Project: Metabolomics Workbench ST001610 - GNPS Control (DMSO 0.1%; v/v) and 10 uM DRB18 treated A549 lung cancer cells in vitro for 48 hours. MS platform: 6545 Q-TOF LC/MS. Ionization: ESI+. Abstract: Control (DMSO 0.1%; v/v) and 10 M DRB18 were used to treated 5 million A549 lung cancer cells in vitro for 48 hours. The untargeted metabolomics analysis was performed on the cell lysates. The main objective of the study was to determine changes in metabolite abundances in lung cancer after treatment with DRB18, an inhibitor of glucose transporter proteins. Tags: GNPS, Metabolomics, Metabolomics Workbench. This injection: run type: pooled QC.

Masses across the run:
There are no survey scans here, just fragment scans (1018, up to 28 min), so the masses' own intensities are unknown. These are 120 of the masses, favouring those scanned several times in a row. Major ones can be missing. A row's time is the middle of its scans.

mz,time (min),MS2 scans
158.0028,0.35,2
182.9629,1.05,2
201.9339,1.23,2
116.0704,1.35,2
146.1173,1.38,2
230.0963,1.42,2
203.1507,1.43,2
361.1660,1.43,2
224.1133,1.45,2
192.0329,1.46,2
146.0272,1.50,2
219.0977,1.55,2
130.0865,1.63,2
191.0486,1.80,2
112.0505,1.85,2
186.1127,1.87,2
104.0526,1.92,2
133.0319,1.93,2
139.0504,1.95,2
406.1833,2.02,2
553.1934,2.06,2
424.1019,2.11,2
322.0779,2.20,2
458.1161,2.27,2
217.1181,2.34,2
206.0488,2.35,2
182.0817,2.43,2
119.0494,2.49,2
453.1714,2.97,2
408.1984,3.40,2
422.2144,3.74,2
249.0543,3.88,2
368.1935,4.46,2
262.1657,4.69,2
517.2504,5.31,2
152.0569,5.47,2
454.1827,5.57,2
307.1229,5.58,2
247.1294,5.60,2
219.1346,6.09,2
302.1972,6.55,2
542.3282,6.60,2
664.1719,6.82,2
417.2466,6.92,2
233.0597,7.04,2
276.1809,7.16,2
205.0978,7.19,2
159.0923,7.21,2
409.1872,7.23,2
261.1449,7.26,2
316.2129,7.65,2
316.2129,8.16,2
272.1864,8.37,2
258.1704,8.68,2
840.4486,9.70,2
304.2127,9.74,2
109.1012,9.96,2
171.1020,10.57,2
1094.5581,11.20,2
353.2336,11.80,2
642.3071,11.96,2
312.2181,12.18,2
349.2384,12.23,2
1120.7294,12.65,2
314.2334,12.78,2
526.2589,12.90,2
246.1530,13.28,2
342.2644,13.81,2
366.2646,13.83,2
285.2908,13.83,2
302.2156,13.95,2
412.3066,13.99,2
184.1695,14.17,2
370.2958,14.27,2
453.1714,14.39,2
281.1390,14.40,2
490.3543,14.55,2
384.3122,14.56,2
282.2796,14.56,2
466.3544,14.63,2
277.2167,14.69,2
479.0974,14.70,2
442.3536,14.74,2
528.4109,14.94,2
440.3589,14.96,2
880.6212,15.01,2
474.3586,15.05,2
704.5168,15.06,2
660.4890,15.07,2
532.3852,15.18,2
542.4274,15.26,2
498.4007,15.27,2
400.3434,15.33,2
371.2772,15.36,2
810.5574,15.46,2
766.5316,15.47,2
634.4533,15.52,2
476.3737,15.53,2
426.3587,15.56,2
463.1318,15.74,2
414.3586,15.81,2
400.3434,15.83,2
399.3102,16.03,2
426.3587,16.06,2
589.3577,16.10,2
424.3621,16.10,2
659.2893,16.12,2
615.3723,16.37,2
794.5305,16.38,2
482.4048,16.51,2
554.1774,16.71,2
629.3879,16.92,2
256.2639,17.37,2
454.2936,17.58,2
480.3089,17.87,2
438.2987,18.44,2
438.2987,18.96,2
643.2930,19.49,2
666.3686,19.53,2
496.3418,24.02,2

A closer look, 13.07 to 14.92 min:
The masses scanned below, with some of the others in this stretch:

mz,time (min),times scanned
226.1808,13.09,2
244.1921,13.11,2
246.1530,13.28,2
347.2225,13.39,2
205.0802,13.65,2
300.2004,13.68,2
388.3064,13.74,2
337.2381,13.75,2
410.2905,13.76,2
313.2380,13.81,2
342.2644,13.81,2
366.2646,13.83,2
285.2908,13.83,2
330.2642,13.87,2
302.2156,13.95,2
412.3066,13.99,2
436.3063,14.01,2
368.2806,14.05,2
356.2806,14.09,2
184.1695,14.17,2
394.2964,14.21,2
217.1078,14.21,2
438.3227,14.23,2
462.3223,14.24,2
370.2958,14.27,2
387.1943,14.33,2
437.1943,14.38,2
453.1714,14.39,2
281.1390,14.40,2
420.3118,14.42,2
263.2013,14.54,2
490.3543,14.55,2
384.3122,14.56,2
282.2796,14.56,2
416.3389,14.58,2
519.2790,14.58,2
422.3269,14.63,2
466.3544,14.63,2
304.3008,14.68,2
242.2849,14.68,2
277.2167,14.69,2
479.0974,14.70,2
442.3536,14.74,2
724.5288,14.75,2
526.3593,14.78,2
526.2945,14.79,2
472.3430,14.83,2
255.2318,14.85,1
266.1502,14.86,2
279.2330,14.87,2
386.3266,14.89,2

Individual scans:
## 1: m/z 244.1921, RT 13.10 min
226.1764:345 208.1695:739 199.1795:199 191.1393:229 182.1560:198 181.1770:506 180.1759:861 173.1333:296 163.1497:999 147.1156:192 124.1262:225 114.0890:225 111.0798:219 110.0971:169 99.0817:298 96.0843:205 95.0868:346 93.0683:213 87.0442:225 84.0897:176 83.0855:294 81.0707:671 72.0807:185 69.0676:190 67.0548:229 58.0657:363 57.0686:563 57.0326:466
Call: The ion is C13H26NO3+.

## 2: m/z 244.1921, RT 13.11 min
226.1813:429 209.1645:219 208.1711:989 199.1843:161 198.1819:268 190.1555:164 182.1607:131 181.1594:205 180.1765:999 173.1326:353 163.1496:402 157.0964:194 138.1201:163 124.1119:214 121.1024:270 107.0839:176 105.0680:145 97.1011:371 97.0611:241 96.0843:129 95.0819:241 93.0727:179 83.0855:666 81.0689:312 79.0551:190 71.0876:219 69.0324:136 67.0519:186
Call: Ion formula probably C13H26NO3+. Another ion of the same compound would help confirm this.

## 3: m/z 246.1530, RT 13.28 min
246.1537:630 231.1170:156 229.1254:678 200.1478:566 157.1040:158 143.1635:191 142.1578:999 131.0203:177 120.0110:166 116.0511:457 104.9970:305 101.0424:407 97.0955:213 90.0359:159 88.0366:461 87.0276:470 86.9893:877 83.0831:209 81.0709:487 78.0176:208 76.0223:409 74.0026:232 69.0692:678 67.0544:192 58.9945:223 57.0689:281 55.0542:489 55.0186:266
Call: The ion is C12H24NO2S+. Class: Carboxylic acids and derivatives.
Assigned peaks: m/z 55.0186 C3H3O+; m/z 55.0542 C4H7+; m/z 57.0689 C4H9+; m/z 58.9945 C2H3S+; m/z 67.0544 C5H7+; m/z 69.0692 C5H9+; m/z 76.0223 C2H6NS+; m/z 86.9893 C3H3OS+; m/z 101.0424 C5H9S+; m/z 120.0110 C3H6NO2S+; m/z 157.1040 C9H17S+; m/z 200.1478 C11H22NS+; m/z 229.1254 C12H21O2S+; m/z 246.1537 C12H24NO2S+ precursor

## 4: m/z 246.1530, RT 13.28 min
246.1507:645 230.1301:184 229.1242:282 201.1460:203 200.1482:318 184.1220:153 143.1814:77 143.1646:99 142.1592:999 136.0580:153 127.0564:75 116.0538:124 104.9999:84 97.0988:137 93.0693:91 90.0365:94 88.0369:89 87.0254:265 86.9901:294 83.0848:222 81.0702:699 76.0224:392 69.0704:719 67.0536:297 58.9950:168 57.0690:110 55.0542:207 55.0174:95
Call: Tentatively 2-octyl-1,3-thiazolidine-4-carboxylic acid, CCCCCCCCC1NC(C(=O)O)CS1 (C12H23NO2S, [M+H]+). Class: Carboxylic acids and derivatives.
Assigned peaks: m/z 55.0174 C3H3O+; m/z 55.0542 C4H7+; m/z 57.0690 C4H9+; m/z 58.9950 C2H3S+; m/z 67.0536 C5H7+; m/z 69.0704 C5H9+; m/z 76.0224 C2H6NS+; m/z 81.0702 C6H9+; m/z 83.0848 C6H11+; m/z 86.9901 C3H3OS+; m/z 87.0254 C4H7S+; m/z 90.0365 C3H8NS+; m/z 93.0693 C7H9+; m/z 104.9999 C3H5O2S+; m/z 142.1592 C9H20N+; m/z 229.1242 C12H21O2S+; m/z 246.1507 C12H24NO2S+ precursor
Possible structures for C12H23NO2S [M+H]+ (probability): 2-octyl-1,3-thiazolidine-4-carboxylic acid, CCCCCCCCC1NC(C(=O)O)CS1, p=0.67; none of these, p=0.33

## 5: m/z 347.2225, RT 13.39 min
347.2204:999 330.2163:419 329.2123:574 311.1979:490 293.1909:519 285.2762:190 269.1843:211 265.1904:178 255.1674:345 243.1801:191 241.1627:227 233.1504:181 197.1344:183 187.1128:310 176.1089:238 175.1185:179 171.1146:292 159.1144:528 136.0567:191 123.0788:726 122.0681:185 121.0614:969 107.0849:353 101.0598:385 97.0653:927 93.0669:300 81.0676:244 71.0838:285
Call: The ion is C21H31O4+. Much of the strong signal is not assigned to this ion.

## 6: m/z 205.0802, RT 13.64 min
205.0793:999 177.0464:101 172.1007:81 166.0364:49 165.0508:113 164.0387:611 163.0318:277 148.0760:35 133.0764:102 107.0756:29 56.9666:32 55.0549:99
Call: Ion formula probably C11H13N2S+. The call may need more than this one scan.

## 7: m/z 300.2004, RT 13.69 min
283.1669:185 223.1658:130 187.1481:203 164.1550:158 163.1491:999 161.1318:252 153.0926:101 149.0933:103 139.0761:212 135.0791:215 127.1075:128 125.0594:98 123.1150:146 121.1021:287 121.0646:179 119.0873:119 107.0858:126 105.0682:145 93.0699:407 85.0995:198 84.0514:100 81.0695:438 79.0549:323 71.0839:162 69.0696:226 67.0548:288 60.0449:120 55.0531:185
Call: The ion is C16H30NO2S+.

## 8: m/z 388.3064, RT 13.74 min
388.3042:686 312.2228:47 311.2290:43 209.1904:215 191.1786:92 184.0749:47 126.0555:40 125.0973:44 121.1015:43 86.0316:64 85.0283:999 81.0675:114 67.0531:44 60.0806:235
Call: Fragments are those of a acylcarnitine. Mass fits CAR 14:0;O, C21H41NO5, as [M+H]+. Only the carbons, unsaturation and extra oxygens of the chain are known.
Assigned peaks: m/z 60.0806 C3H10N+; m/z 85.0283 C4H5O2+; m/z 121.1015 C9H13+; m/z 126.0555 C6H8NO2+; m/z 191.1786 C14H23+; m/z 209.1904 C14H25O+; m/z 388.3042 C21H42NO5+ precursor

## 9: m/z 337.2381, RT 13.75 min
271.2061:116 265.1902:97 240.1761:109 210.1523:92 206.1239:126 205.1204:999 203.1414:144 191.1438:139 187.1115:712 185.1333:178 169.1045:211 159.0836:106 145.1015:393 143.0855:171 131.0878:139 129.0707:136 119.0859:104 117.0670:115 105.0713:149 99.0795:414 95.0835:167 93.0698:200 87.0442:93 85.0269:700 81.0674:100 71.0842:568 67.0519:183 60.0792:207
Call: Small ions: 145.1015 C11H13+, 129.0707 C10H9+, 119.0859 C9H11+, 93.0698 C7H9+, 87.0442 C4H7O2+.

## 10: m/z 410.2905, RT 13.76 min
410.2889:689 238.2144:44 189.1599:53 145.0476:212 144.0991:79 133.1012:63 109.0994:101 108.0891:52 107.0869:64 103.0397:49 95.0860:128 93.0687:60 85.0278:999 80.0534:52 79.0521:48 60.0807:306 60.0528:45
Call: Comes out with scan 8, and the two masses fit one molecule, C21H41NO5, as [M+H]+ there and [M+Na]+ here. Tentatively the lipid CAR 14:0;O (C21H41NO5, [M+Na]+). Another ion of the same compound would help confirm this.
Assigned peaks: m/z 60.0807 C3H10N+; m/z 85.0278 C4H5O2+; m/z 95.0860 C7H11+; m/z 103.0397 C4H7O3+; m/z 133.1012 C10H13+; m/z 145.0476 C4H10NaO4+; m/z 238.2144 C13H29NNaO+; m/z 410.2889 C21H41NNaO5+ precursor

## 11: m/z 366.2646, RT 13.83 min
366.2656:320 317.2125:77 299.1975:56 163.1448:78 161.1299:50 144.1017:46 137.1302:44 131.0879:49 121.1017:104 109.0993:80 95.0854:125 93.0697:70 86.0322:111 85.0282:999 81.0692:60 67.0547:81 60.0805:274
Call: Probably CAR 14:3, C21H35NO4, as [M+H]+.
Assigned peaks: m/z 60.0805 C3H10N+; m/z 67.0547 C5H7+; m/z 81.0692 C6H9+; m/z 85.0282 C4H5O2+; m/z 93.0697 C7H9+; m/z 95.0854 C7H11+; m/z 121.1017 C9H13+; m/z 144.1017 C7H14NO2+; m/z 317.2125 C20H29O3+; m/z 366.2656 C21H36NO4+ precursor

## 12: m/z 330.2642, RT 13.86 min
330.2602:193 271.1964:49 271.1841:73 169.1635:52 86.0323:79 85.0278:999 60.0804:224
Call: The ion is C18H36NO4+. Class: Fatty Acyls.
Assigned peaks: m/z 60.0804 C3H10N+; m/z 85.0278 C4H5O2+; m/z 330.2602 C18H36NO4+ precursor

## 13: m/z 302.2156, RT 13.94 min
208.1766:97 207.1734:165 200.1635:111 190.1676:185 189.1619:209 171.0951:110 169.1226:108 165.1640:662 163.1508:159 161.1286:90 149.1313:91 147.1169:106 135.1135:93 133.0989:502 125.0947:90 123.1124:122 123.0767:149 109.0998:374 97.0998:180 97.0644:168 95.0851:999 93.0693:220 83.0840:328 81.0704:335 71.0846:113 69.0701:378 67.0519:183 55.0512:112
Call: Small ions: 169.1226 C10H17O2+, 165.1640 C12H21+, 95.0851 C7H11+, 93.0693 C7H9+, 81.0704 C6H9+, 71.0846 C5H11+, 69.0701 C5H9+.

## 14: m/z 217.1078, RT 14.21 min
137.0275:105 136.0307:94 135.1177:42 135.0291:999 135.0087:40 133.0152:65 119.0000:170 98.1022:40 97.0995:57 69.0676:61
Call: Formula candidates: C11H13N4O+ 0.22.

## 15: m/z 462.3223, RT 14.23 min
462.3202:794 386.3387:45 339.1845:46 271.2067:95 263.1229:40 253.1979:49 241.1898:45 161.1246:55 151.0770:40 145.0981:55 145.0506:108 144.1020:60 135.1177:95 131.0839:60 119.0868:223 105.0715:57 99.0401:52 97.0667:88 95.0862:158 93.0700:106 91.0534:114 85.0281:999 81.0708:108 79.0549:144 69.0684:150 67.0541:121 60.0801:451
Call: Tentatively the lipid CAR 20:5;O (C27H43NO5, [M+H]+).
Assigned peaks: m/z 60.0801 C3H10N+; m/z 67.0541 C5H7+; m/z 79.0549 C6H7+; m/z 85.0281 C4H5O2+; m/z 91.0534 C7H7+; m/z 93.0700 C7H9+; m/z 95.0862 C7H11+; m/z 135.1177 C10H15+; m/z 144.1020 C7H14NO2+; m/z 271.2067 C19H27O+; m/z 462.3202 C27H44NO5+ precursor

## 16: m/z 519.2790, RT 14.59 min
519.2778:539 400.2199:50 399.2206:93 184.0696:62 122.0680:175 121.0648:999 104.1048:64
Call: Ion formula probably C30H36FN4O3+.

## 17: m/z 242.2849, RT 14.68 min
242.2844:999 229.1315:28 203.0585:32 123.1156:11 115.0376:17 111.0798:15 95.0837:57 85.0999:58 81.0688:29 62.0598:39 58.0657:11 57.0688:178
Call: The ion is C16H36N+.

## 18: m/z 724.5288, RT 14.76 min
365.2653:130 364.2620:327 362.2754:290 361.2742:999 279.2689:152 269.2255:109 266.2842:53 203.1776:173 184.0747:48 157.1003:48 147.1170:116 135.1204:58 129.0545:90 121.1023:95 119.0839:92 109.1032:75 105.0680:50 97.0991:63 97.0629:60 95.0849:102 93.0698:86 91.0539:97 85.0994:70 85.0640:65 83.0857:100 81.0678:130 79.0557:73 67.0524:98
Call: Ion C41H75NO7P+, likely [M+H]+ of C41H74NO7P; structure open. Class: Glycerophospholipids.
Assigned peaks: m/z 83.0857 C6H11+; m/z 85.0640 C5H9O+; m/z 91.0539 C7H7+; m/z 93.0698 C7H9+; m/z 95.0849 C7H11+; m/z 129.0545 C6H9O3+; m/z 147.1170 C11H15+; m/z 157.1003 C12H13+; m/z 184.0747 C12H10NO+; m/z 266.2842 C18H36N+; m/z 269.2255 C20H29+; m/z 279.2689 C19H35O+; m/z 361.2742 C23H37O3+

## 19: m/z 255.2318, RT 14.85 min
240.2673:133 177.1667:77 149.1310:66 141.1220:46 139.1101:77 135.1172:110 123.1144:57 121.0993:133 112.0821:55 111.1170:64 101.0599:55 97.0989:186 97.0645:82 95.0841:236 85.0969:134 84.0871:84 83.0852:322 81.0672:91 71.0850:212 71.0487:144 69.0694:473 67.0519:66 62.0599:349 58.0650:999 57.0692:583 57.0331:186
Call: Ion C16H31O2+, likely [M+H]+ of C16H30O2; structure open.

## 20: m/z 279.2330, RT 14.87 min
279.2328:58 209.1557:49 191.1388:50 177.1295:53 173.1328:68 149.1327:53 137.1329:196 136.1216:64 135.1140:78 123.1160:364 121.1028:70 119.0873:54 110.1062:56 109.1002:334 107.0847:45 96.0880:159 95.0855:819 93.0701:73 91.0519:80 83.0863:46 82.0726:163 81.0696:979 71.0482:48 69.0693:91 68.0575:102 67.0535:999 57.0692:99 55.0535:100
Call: The ion is C18H31O2+. Class: Fatty Acyls.
Assigned peaks: m/z 55.0535 C4H7+; m/z 57.0692 C4H9+; m/z 67.0535 C5H7+; m/z 69.0693 C5H9+; m/z 71.0482 C4H7O+; m/z 81.0696 C6H9+; m/z 83.0863 C6H11+; m/z 93.0701 C7H9+; m/z 95.0855 C7H11+; m/z 107.0847 C8H11+; m/z 109.1002 C8H13+; m/z 123.1160 C9H15+; m/z 137.1329 C10H17+; m/z 149.1327 C11H17+; m/z 279.2328 C18H31O2+ precursor

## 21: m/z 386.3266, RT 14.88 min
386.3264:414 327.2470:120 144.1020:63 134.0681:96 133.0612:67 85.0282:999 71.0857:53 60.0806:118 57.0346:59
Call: Formula candidates: C22H44NO4+ 0.56. If C22H44NO4+: fragment formulas: 144.1020 C7H14NO2+, 85.0282 C4H5O2+, 71.0857 C5H11+, 60.0806 C3H10N+.

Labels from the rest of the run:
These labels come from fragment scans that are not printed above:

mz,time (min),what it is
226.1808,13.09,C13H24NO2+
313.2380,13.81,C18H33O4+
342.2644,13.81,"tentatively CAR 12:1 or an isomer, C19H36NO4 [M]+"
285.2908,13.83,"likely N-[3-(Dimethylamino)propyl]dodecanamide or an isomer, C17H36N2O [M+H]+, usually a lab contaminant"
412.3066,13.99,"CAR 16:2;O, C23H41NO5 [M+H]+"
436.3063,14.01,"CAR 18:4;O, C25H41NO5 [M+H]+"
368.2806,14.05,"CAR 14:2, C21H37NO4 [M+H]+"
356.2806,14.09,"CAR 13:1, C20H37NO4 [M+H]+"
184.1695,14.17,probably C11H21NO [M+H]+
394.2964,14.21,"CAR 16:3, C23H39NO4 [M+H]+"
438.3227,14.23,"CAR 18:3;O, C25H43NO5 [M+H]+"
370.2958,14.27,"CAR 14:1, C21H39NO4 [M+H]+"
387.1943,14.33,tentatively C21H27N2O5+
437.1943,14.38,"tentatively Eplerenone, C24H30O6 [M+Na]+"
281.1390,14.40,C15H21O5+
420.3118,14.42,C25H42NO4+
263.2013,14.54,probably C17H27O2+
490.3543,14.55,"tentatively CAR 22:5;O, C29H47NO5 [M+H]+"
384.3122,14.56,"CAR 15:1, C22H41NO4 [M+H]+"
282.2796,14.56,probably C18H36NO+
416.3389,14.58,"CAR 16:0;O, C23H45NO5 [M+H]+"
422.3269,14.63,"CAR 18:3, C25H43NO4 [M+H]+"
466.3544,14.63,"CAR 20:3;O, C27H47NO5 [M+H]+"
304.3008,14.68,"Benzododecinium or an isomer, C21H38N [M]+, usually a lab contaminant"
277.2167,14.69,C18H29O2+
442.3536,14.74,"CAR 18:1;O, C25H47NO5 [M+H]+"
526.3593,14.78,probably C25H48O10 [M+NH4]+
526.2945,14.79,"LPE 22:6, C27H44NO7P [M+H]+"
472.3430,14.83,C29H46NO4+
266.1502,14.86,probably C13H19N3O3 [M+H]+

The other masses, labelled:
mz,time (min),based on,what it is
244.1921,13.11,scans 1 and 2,probably C13H26NO3+
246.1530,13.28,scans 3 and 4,"tentatively 2-octyl-1,3-thiazolidine-4-carboxylic acid, C12H23NO2S [M+H]+"
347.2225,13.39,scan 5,probably C21H31O4+ (the spectrum may be mixed)
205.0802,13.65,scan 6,tentatively C11H13N2S+
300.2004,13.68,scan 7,probably C16H30NO2S+
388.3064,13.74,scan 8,"CAR 14:0;O, C21H41NO5 [M+H]+"
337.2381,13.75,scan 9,no label
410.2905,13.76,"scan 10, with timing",probably [M+Na]+ of the molecule that gives 388.3064 (CAR 14:0;O)
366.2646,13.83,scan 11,"likely CAR 14:3, C21H35NO4 [M+H]+"
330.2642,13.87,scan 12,C18H36NO4+
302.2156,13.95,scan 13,no label
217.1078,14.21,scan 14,no label
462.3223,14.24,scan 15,"tentatively CAR 20:5;O, C27H43NO5 [M+H]+"
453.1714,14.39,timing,probably [M+K]+ of the molecule that gives 437.1943 (tentatively Eplerenone)
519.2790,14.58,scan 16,tentatively C30H36FN4O3+
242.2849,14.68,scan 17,probably C16H36N+
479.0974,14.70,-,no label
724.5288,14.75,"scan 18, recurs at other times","probably C41H74NO7P [M+H]+ (perhaps background, or a peak's tail)"
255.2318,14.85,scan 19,probably C16H30O2 [M+H]+
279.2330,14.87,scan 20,C18H31O2+
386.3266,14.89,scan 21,no label

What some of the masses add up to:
- At 13.74 min, 2 masses probably come from one molecule, CAR 14:0;O (C21H41NO5): 388.3064 [M+H]+ and 410.2905 [M+Na]+.
- At 14.38 min, 2 masses probably come from one molecule, tentatively Eplerenone (C24H30O6): 437.1943 [M+Na]+ and 453.1714 [M+K]+.